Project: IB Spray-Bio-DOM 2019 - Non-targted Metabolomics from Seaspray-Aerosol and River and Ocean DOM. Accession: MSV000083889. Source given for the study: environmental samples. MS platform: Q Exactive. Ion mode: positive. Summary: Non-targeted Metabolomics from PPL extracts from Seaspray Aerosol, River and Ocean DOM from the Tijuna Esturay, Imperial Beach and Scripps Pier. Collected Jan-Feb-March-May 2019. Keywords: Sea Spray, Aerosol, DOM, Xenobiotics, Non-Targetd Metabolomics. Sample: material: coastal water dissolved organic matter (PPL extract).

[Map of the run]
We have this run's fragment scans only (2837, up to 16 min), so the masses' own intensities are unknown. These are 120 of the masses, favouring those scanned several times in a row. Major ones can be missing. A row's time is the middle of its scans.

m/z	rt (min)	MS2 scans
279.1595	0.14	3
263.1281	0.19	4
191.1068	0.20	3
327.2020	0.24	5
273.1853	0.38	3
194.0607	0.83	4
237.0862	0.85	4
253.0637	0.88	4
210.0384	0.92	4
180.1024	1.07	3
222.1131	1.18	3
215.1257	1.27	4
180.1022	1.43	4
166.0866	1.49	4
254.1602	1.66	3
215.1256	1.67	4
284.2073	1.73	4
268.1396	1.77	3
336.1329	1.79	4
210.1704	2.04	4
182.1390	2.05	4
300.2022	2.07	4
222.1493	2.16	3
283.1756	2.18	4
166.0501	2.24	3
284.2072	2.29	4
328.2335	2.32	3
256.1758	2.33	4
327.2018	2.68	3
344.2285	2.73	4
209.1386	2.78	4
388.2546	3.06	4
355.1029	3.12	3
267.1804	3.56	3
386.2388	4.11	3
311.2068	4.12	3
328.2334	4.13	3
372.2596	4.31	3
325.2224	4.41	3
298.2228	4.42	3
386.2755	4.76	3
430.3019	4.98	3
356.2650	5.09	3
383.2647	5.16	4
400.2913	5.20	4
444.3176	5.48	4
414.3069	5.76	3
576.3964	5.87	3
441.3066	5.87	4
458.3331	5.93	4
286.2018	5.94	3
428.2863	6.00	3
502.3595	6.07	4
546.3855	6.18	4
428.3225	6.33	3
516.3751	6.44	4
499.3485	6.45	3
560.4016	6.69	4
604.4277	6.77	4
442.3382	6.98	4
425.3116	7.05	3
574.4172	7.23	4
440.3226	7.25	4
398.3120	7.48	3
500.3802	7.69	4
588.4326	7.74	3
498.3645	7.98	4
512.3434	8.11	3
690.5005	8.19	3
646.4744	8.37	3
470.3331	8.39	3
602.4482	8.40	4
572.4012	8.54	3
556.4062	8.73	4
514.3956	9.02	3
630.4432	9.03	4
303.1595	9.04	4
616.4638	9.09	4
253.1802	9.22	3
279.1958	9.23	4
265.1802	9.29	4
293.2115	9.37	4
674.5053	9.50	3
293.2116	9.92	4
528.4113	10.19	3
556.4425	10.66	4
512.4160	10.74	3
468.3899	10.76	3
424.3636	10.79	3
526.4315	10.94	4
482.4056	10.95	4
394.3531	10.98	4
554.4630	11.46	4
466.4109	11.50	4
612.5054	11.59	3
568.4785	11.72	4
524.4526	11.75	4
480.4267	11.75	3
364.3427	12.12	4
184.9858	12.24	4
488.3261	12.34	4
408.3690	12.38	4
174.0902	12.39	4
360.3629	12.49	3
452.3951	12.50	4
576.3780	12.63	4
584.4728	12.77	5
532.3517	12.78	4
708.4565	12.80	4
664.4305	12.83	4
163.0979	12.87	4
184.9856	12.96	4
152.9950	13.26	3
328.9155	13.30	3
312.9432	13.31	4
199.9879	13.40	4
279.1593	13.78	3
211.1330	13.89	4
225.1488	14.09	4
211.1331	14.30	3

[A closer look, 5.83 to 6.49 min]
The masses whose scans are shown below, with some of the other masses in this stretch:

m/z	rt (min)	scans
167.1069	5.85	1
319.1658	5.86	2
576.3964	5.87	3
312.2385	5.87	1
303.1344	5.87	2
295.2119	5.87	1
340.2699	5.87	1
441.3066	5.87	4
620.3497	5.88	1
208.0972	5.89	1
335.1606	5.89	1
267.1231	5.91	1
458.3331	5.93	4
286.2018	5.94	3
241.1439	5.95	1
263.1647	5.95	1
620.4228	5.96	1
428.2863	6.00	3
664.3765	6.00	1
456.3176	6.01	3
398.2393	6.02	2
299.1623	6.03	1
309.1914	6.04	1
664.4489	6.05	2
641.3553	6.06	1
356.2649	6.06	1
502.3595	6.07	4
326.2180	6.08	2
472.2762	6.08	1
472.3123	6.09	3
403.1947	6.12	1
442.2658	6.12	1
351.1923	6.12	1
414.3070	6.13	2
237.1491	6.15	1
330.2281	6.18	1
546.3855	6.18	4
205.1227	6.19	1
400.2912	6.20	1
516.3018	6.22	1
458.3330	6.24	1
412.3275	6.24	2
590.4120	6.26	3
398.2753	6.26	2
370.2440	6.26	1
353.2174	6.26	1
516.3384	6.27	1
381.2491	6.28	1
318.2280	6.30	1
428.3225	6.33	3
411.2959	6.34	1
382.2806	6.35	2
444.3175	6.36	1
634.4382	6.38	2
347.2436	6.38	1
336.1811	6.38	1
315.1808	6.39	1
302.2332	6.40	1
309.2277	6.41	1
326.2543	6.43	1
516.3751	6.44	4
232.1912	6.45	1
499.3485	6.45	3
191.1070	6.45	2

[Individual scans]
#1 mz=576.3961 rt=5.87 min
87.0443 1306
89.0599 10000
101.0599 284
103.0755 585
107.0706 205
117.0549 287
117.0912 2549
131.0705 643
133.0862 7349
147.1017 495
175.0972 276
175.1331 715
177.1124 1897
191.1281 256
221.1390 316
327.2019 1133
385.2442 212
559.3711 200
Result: Level 3: related to the [M+NH4]+ ion of undecaethylene glycol, OCCOCCOCCOCCOCCOCCOCCOCCOCCOCCOCCO, with +C4H8 (+56.0626 Da). Formula C26H54O12, [M+NH4]+. The scaffold is a hypothesis.
Annotated peaks: 559.3711 C26H55O12+ (loss of NH3) | 327.2019 C14H31O8+ | 221.1390 C10H21O5+ | 177.1124 C8H17O4+ | 175.0972 C8H15O4+ | 131.0705 C6H11O3+ | 89.0599 C4H9O2+ | 87.0443 C4H7O2+

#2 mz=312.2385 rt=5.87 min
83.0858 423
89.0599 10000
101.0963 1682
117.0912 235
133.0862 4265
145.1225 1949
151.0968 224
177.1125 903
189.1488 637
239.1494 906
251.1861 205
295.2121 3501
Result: [M+NH4]+ of C14H30O6, probably 2-[2-[2-[2-(2-butoxyethoxy)ethoxy]ethoxy]ethoxy]ethanol, CCCCOCCOCCOCCOCCOCCO. (p = 0.73). Likely class: Organooxygen compounds.
Annotated peaks: 295.2121 C14H31O6+ (loss of NH3) | 239.1494 C10H23O6+ (loss of C4H11N) | 145.1225 C8H17O2+ | 101.0963 C6H13O+ | 89.0599 C4H9O2+ | 83.0858 C6H11+
Structure candidates for C14H30O6 [M+NH4]+, most likely first: 73% 2-[2-[2-[2-(2-butoxyethoxy)ethoxy]ethoxy]ethoxy]ethanol, CCCCOCCOCCOCCOCCOCCO | 27% other

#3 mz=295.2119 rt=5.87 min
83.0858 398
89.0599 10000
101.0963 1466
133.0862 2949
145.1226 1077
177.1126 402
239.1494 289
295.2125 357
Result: Appears at about the same time as scan 2, and the two masses fit one molecule, C14H30O6, as [M+NH4]+ there and [M+H]+ here. That would make the ion C14H31O6+.
Annotated peaks: 295.2125 C14H31O6+ precursor | 177.1126 C8H17O4+ | 145.1226 C8H17O2+ | 101.0963 C6H13O+ | 89.0599 C4H9O2+

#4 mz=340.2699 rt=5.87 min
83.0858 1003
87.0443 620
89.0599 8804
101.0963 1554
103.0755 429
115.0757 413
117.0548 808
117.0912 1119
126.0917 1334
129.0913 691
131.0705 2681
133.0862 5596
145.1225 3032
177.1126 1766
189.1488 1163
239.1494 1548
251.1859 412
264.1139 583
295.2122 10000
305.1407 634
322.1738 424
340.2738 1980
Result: Ion C16H38NO6+, likely [M+NH4]+ of C16H34O6; structure open. (p = 0.96). Likely class: Organooxygen compounds.
Annotated peaks: 340.2738 C16H38NO6+ precursor | 295.2122 C14H31O6+ (loss of C2H7N) | 251.1859 C12H27O5+ (loss of C4H11NO) | 239.1494 C10H23O6+ | 177.1126 C8H17O4+ | 145.1225 C8H17O2+ | 131.0705 C6H11O3+ | 129.0913 C7H13O2+ | 117.0912 C6H13O2+ | 117.0548 C5H9O3+ | 115.0757 C6H11O2+ | 103.0755 C5H11O2+ | 101.0963 C6H13O+ | 89.0599 C4H9O2+ | 87.0443 C4H7O2+ | 83.0858 C6H11+
Structure candidates for C16H34O6 [M+NH4]+, most likely first: 8% CCCCOCCOCCOCCOCCOCCOCC | 8% 2-[2-[2-[2-(2-hexoxyethoxy)ethoxy]ethoxy]ethoxy]ethanol, CCCCCCOCCOCCOCCOCCOCCO | 84% other

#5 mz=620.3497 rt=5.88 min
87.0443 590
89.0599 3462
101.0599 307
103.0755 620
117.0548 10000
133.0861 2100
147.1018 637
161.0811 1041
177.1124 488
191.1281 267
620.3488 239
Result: Ion C26H54NO15+, likely [M+NH4]+ of C26H50O15; structure open. (p = 0.99). Likely class: Carboxylic acids and derivatives.
Annotated peaks: 620.3488 C26H54NO15+ precursor | 177.1124 C8H17O4+ | 161.0811 C7H13O4+ | 147.1018 C7H15O3+ | 117.0548 C5H9O3+ | 103.0755 C5H11O2+ | 89.0599 C4H9O2+ | 87.0443 C4H7O2+
Structure candidates for C26H50O15 [M+NH4]+, most likely first: 45% COC(=O)COCCOCCOCCOCCOCCOCCOCCOCCOCCOCCOCC(=O)OC | 24% O=C(O)CCOCCOCCOCCOCCOCCOCCOCCOCCOCCOCCOCCC(=O)O | 31% other

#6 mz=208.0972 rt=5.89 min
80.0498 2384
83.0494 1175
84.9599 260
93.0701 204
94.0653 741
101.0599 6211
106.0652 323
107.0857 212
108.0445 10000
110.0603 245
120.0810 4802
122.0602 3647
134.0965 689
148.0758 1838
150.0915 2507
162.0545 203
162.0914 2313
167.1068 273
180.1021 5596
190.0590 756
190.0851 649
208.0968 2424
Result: The ion is C11H14NO3+. (p = 0.99).
Annotated peaks: 208.0968 C11H14NO3+ precursor | 180.1021 C10H14NO2+ (loss of CO) | 162.0914 C10H12NO+ (loss of CH2O2) | 150.0915 C9H12NO+ (loss of C2H2O2) | 148.0758 C9H10NO+ (loss of C2H4O2) | 134.0965 C9H12N+ (loss of C2H2O3) | 122.0602 C7H8NO+ (loss of C4H6O2) | 120.0810 C8H10N+ (loss of C3H4O3) | 108.0445 C6H6NO+ | 101.0599 C5H9O2+ | 94.0653 C6H8N+ | 83.0494 C5H7O+ | 80.0498 C5H6N+
Structure candidates, most likely first: 6% 5-[2-formyl-5-(hydroxymethyl)pyrrol-1-yl]pentanoic acid, O=Cc1ccc(CO)n1CCCCC(=O)O as [M+H-H2O]+ (in silico) | 6% CC(C)C1C(=O)OCc2ccc(C=O)n21 as [M+H]+ | 3% CC(CC(=O)O)Cn1c(C=O)ccc1CO as [M+H-H2O]+ (in silico) | 85% other

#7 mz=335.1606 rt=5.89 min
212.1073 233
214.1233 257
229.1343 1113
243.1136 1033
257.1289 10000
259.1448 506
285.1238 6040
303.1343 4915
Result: Ion C17H23N2O5+, likely [M+H]+ of C17H22N2O5; structure open. (p = 0.93).
Annotated peaks: 303.1343 C16H19N2O4+ (loss of CH4O) | 285.1238 C16H17N2O3+ | 259.1448 C15H19N2O2+ (loss of C2H4O3) | 257.1289 C15H17N2O2+ (loss of C2H6O3) | 243.1136 C14H15N2O2+ (loss of C3H8O3) | 229.1343 C14H17N2O+

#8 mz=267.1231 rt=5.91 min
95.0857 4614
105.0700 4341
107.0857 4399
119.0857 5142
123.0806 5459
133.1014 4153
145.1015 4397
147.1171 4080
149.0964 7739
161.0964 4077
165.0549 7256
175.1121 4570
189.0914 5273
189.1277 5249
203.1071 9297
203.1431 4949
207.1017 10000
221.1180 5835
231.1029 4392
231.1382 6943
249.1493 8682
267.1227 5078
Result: The ion is C14H19O5+. (p = 0.97).
Annotated peaks: 267.1227 C14H19O5+ precursor | 221.1180 C13H17O3+ (loss of CH2O2) | 207.1017 C12H15O3+ (loss of C2H4O2) | 203.1071 C13H15O2+ (loss of CH2O2 + H2O) | 189.1277 C13H17O+ (loss of CH2O4) | 189.0914 C12H13O2+ (loss of C2H6O3) | 175.1121 C12H15O+ (loss of C2H4O4) | 165.0549 C9H9O3+ | 161.0964 C11H13O+ | 149.0964 C10H13O+ | 147.1171 C11H15+ | 145.1015 C11H13+ | 123.0806 C8H11O+ | 119.0857 C9H11+ | 107.0857 C8H11+ | 105.0700 C8H9+ | 95.0857 C7H11+

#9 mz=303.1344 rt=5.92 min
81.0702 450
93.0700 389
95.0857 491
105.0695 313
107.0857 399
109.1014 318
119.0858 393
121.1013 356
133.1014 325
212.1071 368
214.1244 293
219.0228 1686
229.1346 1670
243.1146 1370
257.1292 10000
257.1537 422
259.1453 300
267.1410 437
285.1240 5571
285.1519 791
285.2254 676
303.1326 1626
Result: The ion is C16H19N2O4+. (p = 1.00).
Annotated peaks: 303.1326 C16H19N2O4+ precursor | 285.1240 C16H17N2O3+ (loss of H2O) | 257.1292 C15H17N2O2+ (loss of CH2O2) | 229.1346 C14H17N2O+ (loss of C2H2O3) | 95.0857 C7H11+ | 81.0702 C6H9+

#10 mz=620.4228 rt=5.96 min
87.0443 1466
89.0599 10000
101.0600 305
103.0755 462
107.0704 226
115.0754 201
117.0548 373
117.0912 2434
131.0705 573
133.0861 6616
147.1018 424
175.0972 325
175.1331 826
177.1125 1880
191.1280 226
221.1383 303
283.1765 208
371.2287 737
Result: Ion C28H62NO13+, likely [M+NH4]+ of C28H58O13; structure open. (p = 0.94). Likely class: Organooxygen compounds.
Annotated peaks: 371.2287 C16H35O9+ | 177.1125 C8H17O4+ | 175.1331 C9H19O3+ | 147.1018 C7H15O3+ | 131.0705 C6H11O3+ | 117.0912 C6H13O2+ | 103.0755 C5H11O2+ | 89.0599 C4H9O2+ | 87.0443 C4H7O2+

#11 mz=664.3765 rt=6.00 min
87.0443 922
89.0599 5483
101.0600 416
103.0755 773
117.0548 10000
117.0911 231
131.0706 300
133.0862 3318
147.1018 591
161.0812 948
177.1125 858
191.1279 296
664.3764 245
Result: Ion C28H58NO16+, likely [M+NH4]+ of C28H54O16; structure open. (p = 1.00).
Annotated peaks: 664.3764 C28H58NO16+ precursor | 177.1125 C8H17O4+ | 161.0812 C7H13O4+ | 147.1018 C7H15O3+ | 117.0548 C5H9O3+ | 103.0755 C5H11O2+ | 101.0600 C5H9O2+ | 89.0599 C4H9O2+ | 87.0443 C4H7O2+
Structure candidates for C28H54O16 [M+NH4]+, most likely first: 46% COC(=O)COCCOCCOCCOCCOCCOCCOCCOCCOCCOCCOCCOCC(=O)OC | 20% O=C(O)CCOCCOCCOCCOCCOCCOCCOCCOCCOCCOCCOCCOCCC(=O)O | 34% other

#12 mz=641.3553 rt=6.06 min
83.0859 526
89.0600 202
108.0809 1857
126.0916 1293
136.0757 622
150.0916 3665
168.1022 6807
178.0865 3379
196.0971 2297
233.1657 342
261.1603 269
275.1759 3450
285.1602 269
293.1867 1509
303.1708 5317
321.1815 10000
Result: The ion is C34H49N4O8+. Another ion of the same compound would help confirm this. (p = 0.95).
Annotated peaks: 321.1815 C17H25N2O4+ | 303.1708 C17H23N2O3+ | 293.1867 C16H25N2O3+ | 275.1759 C16H23N2O2+ | 196.0971 C10H14NO3+ | 178.0865 C10H12NO2+ | 168.1022 C9H14NO2+ | 150.0916 C9H12NO+ | 136.0757 C8H10NO+ | 126.0916 C7H12NO+ | 108.0809 C7H10N+ | 83.0859 C6H11+

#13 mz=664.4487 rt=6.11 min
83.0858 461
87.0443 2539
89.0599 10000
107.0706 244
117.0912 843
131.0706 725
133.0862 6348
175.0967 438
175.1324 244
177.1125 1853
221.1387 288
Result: Ion C30H66NO14+, likely [M+NH4]+ of C30H62O14; structure open. (p = 0.96).
Annotated peaks: 177.1125 C8H17O4+ | 175.0967 C8H15O4+ | 131.0706 C6H11O3+ | 117.0912 C6H13O2+ | 89.0599 C4H9O2+ | 87.0443 C4H7O2+ | 83.0858 C6H11+

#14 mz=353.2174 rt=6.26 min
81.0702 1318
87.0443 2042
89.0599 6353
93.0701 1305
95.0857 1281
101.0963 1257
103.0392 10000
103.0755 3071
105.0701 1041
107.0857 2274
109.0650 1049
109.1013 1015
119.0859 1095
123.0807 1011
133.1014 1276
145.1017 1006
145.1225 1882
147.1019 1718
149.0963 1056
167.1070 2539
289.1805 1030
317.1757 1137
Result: Ion C16H33O8+, likely [M+H]+ of C16H32O8; structure open. (p = 0.93).
Annotated peaks: 167.1070 C10H15O2+ | 149.0963 C10H13O+ | 147.1019 C7H15O3+ | 145.1225 C8H17O2+ | 145.1017 C11H13+ | 123.0807 C8H11O+ | 119.0859 C9H11+ | 109.1013 C8H13+ | 109.0650 C7H9O+ | 107.0857 C8H11+ | 105.0701 C8H9+ | 103.0755 C5H11O2+ | 103.0392 C4H7O3+ | 101.0963 C6H13O+ | 95.0857 C7H11+ | 93.0701 C7H9+ | 89.0599 C4H9O2+ | 87.0443 C4H7O2+ | 81.0702 C6H9+
Structure candidates for C16H32O8 [M+H]+, most likely first: 29% CCCCOCCOCCOCCOCCOCCOCC(=O)O | 71% other

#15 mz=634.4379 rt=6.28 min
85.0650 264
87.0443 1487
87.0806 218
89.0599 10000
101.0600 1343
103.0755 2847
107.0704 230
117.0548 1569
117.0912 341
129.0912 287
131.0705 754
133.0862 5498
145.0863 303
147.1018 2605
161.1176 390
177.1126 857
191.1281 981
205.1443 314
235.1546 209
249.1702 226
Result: Ion C29H64NO13+, likely [M+NH4]+ of C29H60O13; structure open. (p = 0.96). Likely class: Organooxygen compounds.
Annotated peaks: 191.1281 C9H19O4+ | 177.1126 C8H17O4+ | 147.1018 C7H15O3+ | 131.0705 C6H11O3+ | 117.0548 C5H9O3+ | 103.0755 C5H11O2+ | 101.0600 C5H9O2+ | 89.0599 C4H9O2+ | 87.0443 C4H7O2+

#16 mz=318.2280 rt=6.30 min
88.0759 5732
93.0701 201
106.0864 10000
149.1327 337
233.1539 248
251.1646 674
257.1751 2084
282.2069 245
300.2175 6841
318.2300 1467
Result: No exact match. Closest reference: a known compound, O=C(CCCCCCCCCO)N(CCO)CCO ([M+H]+ 276.2169), shifted by +42.0106 (+C2H2O). Ion C16H32NO5+, neutral C16H31NO5. The link is tentative.
Annotated peaks: 318.2300 C16H32NO5+ precursor | 300.2175 C16H30NO4+ (loss of H2O) | 282.2069 C16H28NO3+ (loss of 2 H2O) | 257.1751 C14H25O4+ (loss of C2H7NO) | 106.0864 C4H12NO2+ | 93.0701 C7H9+ | 88.0759 C4H10NO+

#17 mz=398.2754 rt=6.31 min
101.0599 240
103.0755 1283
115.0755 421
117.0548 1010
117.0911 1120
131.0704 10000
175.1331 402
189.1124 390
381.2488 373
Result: Ion C18H40NO8+, likely [M+NH4]+ of C18H36O8; structure open. (p = 0.97).
Annotated peaks: 175.1331 C9H19O3+ | 131.0704 C6H11O3+ | 117.0911 C6H13O2+ | 117.0548 C5H9O3+ | 115.0755 C6H11O2+ | 103.0755 C5H11O2+
Structure candidates for C18H36O8 [M+NH4]+, most likely first: 14% CC(O)COC(C)COC(C)COC(C)COC(C)COC(C)C(=O)O (in silico) | 5% CC(O)COC(C)COC(C)COC(C)C(=O)OC(C)COC(C)CO | 81% other

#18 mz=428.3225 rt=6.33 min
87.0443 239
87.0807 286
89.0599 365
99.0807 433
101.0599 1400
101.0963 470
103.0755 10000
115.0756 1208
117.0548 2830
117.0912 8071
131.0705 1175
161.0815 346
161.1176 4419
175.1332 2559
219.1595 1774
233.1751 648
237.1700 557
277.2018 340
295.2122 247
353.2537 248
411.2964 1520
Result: Ion C20H46NO8+, likely [M+NH4]+ of C20H42O8; structure open. (p = 0.98). Likely class: Glycerolipids.
Annotated peaks: 411.2964 C20H43O8+ (loss of NH3) | 237.1700 C11H25O5+ | 233.1751 C12H25O4+ | 219.1595 C11H23O4+ | 175.1332 C9H19O3+ | 161.1176 C8H17O3+ | 131.0705 C6H11O3+ | 117.0912 C6H13O2+ | 117.0548 C5H9O3+ | 115.0756 C6H11O2+ | 103.0755 C5H11O2+ | 101.0963 C6H13O+ | 101.0599 C5H9O2+ | 99.0807 C6H11O+

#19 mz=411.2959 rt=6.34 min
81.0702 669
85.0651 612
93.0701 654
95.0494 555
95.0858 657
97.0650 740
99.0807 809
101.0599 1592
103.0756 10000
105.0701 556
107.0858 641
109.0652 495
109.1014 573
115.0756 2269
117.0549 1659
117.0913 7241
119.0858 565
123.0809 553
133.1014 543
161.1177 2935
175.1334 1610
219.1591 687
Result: Elutes with scan 18, and the two masses fit one molecule, C20H42O8, as [M+NH4]+ there and [M+H]+ here. The ion is then C20H43O8+.
Annotated peaks: 219.1591 C11H23O4+ | 175.1334 C9H19O3+ | 161.1177 C8H17O3+ | 123.0809 C8H11O+ | 119.0858 C9H11+ | 117.0913 C6H13O2+ | 117.0549 C5H9O3+ | 115.0756 C6H11O2+ | 109.1014 C8H13+ | 109.0652 C7H9O+ | 107.0858 C8H11+ | 105.0701 C8H9+ | 103.0756 C5H11O2+ | 101.0599 C5H9O2+ | 99.0807 C6H11O+ | 97.0650 C6H9O+ | 95.0858 C7H11+ | 95.0494 C6H7O+ | 93.0701 C7H9+ | 85.0651 C5H9O+ | 81.0702 C6H9+
Structure candidates for C20H42O8 [M+H]+, most likely first: 6% CC(O)COC(C)COC(C)COC(C)COC(C)COC(C)COCCO (in silico) | 5% CC(CO)OCC(C)OCC(C)OCC(C)OCC(C)OCC(C)OCCO (in silico) | 3% CCOCC(O)COC(C)COC(C)COC(C)COC(C)COC(C)CO | 86% other

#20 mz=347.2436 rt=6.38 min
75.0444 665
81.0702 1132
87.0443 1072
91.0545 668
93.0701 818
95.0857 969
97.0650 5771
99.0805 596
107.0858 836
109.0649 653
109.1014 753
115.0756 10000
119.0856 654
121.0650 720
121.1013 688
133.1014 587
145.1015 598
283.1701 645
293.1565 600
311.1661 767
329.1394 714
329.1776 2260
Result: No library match. Ranked ion formulas (unconfirmed): C18H35O6+, score 0.45. Fragments with one fitting formula: 145.1015 C11H13+, 121.1013 C9H13+, 121.0650 C8H9O+, 119.0856 C9H11+, 115.0756 C6H11O2+, 109.1014 C8H13+, 109.0649 C7H9O+, 107.0858 C8H11+, 99.0805 C6H11O+, 97.0650 C6H9O+, 95.0857 C7H11+, 93.0701 C7H9+, 91.0545 C7H7+, 87.0443 C4H7O2+, 81.0702 C6H9+, 75.0444 C3H7O2+.

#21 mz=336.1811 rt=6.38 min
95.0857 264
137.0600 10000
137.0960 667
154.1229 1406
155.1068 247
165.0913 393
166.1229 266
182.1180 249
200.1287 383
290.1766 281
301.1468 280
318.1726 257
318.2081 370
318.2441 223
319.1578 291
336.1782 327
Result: Ion C18H26NO5+, likely [M+H]+ of C18H25NO5; structure open. (p = 0.99).
Annotated peaks: 336.1782 C18H26NO5+ precursor | 154.1229 C9H16NO+ | 137.0960 C9H13O+ | 137.0600 C8H9O2+
Structure candidates for C18H25NO5 [M+H]+, most likely first: 18% COc1cc(CNC(=O)CCCCC=CC(C)C(=O)O)ccc1O (in silico) | 82% other

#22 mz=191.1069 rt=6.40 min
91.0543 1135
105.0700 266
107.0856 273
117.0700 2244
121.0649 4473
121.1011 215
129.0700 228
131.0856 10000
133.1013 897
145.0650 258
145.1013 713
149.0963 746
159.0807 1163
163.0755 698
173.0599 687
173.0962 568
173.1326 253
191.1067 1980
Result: The ion is C12H15O2+. (p = 1.00).
Annotated peaks: 191.1067 C12H15O2+ precursor | 173.0962 C12H13O+ (loss of H2O) | 163.0755 C10H11O2+ (loss of C2H4) | 159.0807 C11H11O+ (loss of CH4O) | 149.0963 C10H13O+ (loss of C2H2O) | 145.1013 C11H13+ (loss of CH2O2) | 131.0856 C10H11+ (loss of C2H4O2) | 121.0649 C8H9O+ (loss of C4H6O) | 117.0700 C9H9+ (loss of C3H6O2) | 91.0543 C7H7+

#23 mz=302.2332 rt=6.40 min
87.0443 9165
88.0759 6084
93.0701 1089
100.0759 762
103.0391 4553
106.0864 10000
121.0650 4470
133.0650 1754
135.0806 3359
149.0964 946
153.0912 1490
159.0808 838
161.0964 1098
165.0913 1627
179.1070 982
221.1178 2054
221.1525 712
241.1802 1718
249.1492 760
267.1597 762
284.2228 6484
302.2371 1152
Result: Ion C16H32NO4+, likely [M+H]+ of C16H31NO4; structure open. (p = 0.96).
Annotated peaks: 284.2228 C16H30NO3+ (loss of H2O) | 241.1802 C14H25O3+ (loss of C2H7NO) | 165.0913 C10H13O2+ | 161.0964 C11H13O+ | 159.0808 C11H11O+ | 153.0912 C9H13O2+ | 149.0964 C10H13O+ | 135.0806 C9H11O+ | 133.0650 C9H9O+ | 121.0650 C8H9O+ | 106.0864 C4H12NO2+ | 103.0391 C4H7O3+ | 100.0759 C5H10NO+ | 93.0701 C7H9+ | 88.0759 C4H10NO+ | 87.0443 C4H7O2+

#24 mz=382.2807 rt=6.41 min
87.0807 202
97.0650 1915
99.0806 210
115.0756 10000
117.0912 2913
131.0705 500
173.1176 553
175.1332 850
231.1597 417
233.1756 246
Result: Ion C18H40NO7+, likely [M+NH4]+ of C18H36O7; structure open. (p = 0.99).
Annotated peaks: 175.1332 C9H19O3+ | 173.1176 C9H17O3+ | 131.0705 C6H11O3+ | 117.0912 C6H13O2+ | 115.0756 C6H11O2+ | 97.0650 C6H9O+
Structure candidates for C18H36O7 [M+NH4]+, most likely first: 7% CC(O)COC(C)COC(C)COC(C)COC(C)COCC1CO1 (in silico) | 4% CC(O)COC(C)COCC(C)OCC(C)OCC1COC(C)(C)O1 | 3% CC(=O)COCC(C)OCC(C)OCC(C)OCC(C)OCC(C)O (in silico) | 86% other

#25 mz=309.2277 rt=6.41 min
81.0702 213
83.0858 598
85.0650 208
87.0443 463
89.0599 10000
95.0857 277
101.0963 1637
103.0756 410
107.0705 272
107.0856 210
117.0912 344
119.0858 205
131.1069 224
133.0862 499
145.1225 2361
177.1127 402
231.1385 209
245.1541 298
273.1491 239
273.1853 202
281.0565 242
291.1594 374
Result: Ion C15H33O6+, likely [M+H]+ of C15H32O6; structure open. (p = 0.99).
Annotated peaks: 177.1127 C8H17O4+ | 145.1225 C8H17O2+ | 103.0756 C5H11O2+ | 101.0963 C6H13O+ | 89.0599 C4H9O2+ | 87.0443 C4H7O2+ | 83.0858 C6H11+

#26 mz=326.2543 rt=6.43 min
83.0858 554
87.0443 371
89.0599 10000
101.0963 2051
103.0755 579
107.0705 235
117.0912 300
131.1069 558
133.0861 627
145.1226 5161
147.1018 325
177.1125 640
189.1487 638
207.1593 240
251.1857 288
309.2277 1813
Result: Comes out with scan 25, and the two masses fit one molecule, C15H32O6, as [M+H]+ there and [M+NH4]+ here. So this ion is probably C15H36NO6+.
Annotated peaks: 309.2277 C15H33O6+ (loss of NH3) | 177.1125 C8H17O4+ | 145.1226 C8H17O2+ | 131.1069 C7H15O2+ | 103.0755 C5H11O2+ | 101.0963 C6H13O+ | 89.0599 C4H9O2+ | 83.0858 C6H11+
Structure candidates for C15H32O6 [M+NH4]+, most likely first: 9% CCCCOCCOCCOCCOCCOCCCO (in silico) | 3% CCCCOCCOCCOCCOCCOCC(C)O (in silico) | 88% other

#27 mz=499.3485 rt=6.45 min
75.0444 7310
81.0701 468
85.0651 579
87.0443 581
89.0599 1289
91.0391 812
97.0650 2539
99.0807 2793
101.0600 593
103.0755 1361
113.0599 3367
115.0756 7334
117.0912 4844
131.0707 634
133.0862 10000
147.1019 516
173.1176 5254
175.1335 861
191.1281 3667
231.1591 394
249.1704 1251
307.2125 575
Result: Ion C24H51O10+, likely [M+H]+ of C24H50O10; structure open. (p = 0.91).
Annotated peaks: 307.2125 C15H31O6+ | 249.1704 C12H25O5+ | 191.1281 C9H19O4+ | 175.1335 C9H19O3+ | 173.1176 C9H17O3+ | 147.1019 C7H15O3+ | 131.0707 C6H11O3+ | 117.0912 C6H13O2+ | 115.0756 C6H11O2+ | 113.0599 C6H9O2+ | 103.0755 C5H11O2+ | 101.0600 C5H9O2+ | 99.0807 C6H11O+ | 97.0650 C6H9O+ | 91.0391 C3H7O3+ | 89.0599 C4H9O2+ | 87.0443 C4H7O2+ | 85.0651 C5H9O+ | 81.0701 C6H9+ | 75.0444 C3H7O2+

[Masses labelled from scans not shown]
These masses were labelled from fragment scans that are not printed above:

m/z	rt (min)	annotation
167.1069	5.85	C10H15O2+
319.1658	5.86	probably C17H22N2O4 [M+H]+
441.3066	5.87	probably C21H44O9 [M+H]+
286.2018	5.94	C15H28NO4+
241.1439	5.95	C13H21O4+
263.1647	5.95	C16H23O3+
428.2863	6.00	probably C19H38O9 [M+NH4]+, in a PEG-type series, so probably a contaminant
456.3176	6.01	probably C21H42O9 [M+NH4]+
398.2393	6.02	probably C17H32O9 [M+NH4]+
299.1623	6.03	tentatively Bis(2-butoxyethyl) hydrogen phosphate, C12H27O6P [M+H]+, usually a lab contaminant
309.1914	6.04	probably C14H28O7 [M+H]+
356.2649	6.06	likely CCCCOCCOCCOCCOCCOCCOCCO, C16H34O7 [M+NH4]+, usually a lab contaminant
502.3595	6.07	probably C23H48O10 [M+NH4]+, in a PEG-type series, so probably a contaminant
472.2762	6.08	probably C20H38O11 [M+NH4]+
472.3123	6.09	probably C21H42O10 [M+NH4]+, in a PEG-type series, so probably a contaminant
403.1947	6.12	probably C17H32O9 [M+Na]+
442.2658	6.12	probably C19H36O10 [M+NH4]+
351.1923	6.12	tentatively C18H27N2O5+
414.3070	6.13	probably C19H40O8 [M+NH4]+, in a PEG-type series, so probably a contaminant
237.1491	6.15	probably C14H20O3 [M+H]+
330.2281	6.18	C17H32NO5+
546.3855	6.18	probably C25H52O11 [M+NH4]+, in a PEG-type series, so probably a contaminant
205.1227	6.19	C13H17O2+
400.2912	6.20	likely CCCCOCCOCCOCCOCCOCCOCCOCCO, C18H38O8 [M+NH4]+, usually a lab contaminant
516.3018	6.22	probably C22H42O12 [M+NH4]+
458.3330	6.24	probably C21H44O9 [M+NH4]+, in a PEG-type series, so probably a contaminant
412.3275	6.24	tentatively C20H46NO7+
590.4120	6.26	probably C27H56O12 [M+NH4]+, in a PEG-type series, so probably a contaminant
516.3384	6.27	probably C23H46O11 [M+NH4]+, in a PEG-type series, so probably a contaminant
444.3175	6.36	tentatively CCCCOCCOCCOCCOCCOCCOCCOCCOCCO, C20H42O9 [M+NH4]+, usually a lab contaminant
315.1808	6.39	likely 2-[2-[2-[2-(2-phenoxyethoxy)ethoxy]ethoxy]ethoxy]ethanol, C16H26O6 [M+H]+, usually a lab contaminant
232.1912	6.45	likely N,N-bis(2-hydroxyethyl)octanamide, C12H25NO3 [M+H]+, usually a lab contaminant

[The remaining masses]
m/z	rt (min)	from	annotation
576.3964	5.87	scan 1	probably C26H54O12 [M+NH4]+, in a PEG-type series, so probably a contaminant
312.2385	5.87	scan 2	likely 2-[2-[2-[2-(2-butoxyethoxy)ethoxy]ethoxy]ethoxy]ethanol, C14H30O6 [M+NH4]+, usually a lab contaminant
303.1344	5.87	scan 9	C16H19N2O4+
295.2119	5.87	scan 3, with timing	probably [M+H]+ of the molecule that gives 312.2385 (C14H30O6), usually a lab contaminant
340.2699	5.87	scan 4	probably C16H34O6 [M+NH4]+
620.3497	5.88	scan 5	probably C26H50O15 [M+NH4]+
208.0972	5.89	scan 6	C11H14NO3+
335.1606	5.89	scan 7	probably C17H22N2O5 [M+H]+
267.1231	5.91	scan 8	C14H19O5+
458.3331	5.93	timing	probably [M+NH4]+ of the molecule that gives 441.3066 (C21H44O9)
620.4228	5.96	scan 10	probably C28H58O13 [M+NH4]+, in a PEG-type series, so probably a contaminant
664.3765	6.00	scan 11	probably C28H54O16 [M+NH4]+
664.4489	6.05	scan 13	probably C30H62O14 [M+NH4]+, in a PEG-type series, so probably a contaminant
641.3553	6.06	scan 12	probably C34H49N4O8+
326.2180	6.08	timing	probably [M+NH4]+ of the molecule that gives 309.1914 (C14H28O7)
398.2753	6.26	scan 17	probably C18H36O8 [M+NH4]+, in a PEG-type series, so probably a contaminant
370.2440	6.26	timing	probably [M+NH4]+ of the molecule that gives 353.2174 (C16H32O8)
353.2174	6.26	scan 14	probably C16H32O8 [M+H]+
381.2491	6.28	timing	probably [M+H]+ of the molecule that gives 398.2753 (C18H36O8), in a PEG-type series, so probably a contaminant
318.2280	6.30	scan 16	probably C16H31NO5 [M+H]+
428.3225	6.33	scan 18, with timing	probably [M+NH4]+ of the molecule that gives 411.2959 (C20H42O8)
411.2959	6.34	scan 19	probably C20H42O8 [M+H]+
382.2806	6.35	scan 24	probably C18H36O7 [M+NH4]+
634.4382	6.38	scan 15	probably C29H60O13 [M+NH4]+, in a PEG-type series, so probably a contaminant
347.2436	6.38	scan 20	not assigned
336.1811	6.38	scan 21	probably C18H25NO5 [M+H]+
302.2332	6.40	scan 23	probably C16H31NO4 [M+H]+
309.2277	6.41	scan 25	probably C15H32O6 [M+H]+
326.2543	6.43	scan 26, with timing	probably [M+NH4]+ of the molecule that gives 309.2277 (C15H32O6)
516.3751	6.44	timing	probably [M+NH4]+ of the molecule that gives 499.3485 (C24H50O10)
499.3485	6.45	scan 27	probably C24H50O10 [M+H]+
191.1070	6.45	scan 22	C12H15O2+

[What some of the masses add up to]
- At 5.87 min, 2 masses probably come from one molecule, likely 2-[2-[2-[2-(2-butoxyethoxy)ethoxy]ethoxy]ethoxy]ethanol (C14H30O6), usually a lab contaminant: 312.2385 [M+NH4]+ and 295.2119 [M+H]+.
- At 5.87 min, 2 masses probably come from one molecule, C21H44O9: 441.3066 [M+H]+ and 458.3331 [M+NH4]+.
- At 6.04 min, 2 masses probably come from one molecule, C14H28O7: 309.1914 [M+H]+ and 326.2180 [M+NH4]+.
- At 6.26 min, 2 masses probably come from one molecule, C18H36O8, in a PEG-type series, so probably a contaminant: 398.2753 [M+NH4]+ and 381.2491 [M+H]+.
- At 6.26 min, 2 masses probably come from one molecule, C16H32O8: 353.2174 [M+H]+ and 370.2440 [M+NH4]+.
- At 6.34 min, 2 masses probably come from one molecule, C20H42O8: 411.2959 [M+H]+ and 428.3225 [M+NH4]+.
- At 6.41 min, 2 masses probably come from one molecule, C15H32O6: 309.2277 [M+H]+ and 326.2543 [M+NH4]+.
- At 6.45 min, 2 masses probably come from one molecule, C24H50O10: 499.3485 [M+H]+ and 516.3751 [M+NH4]+.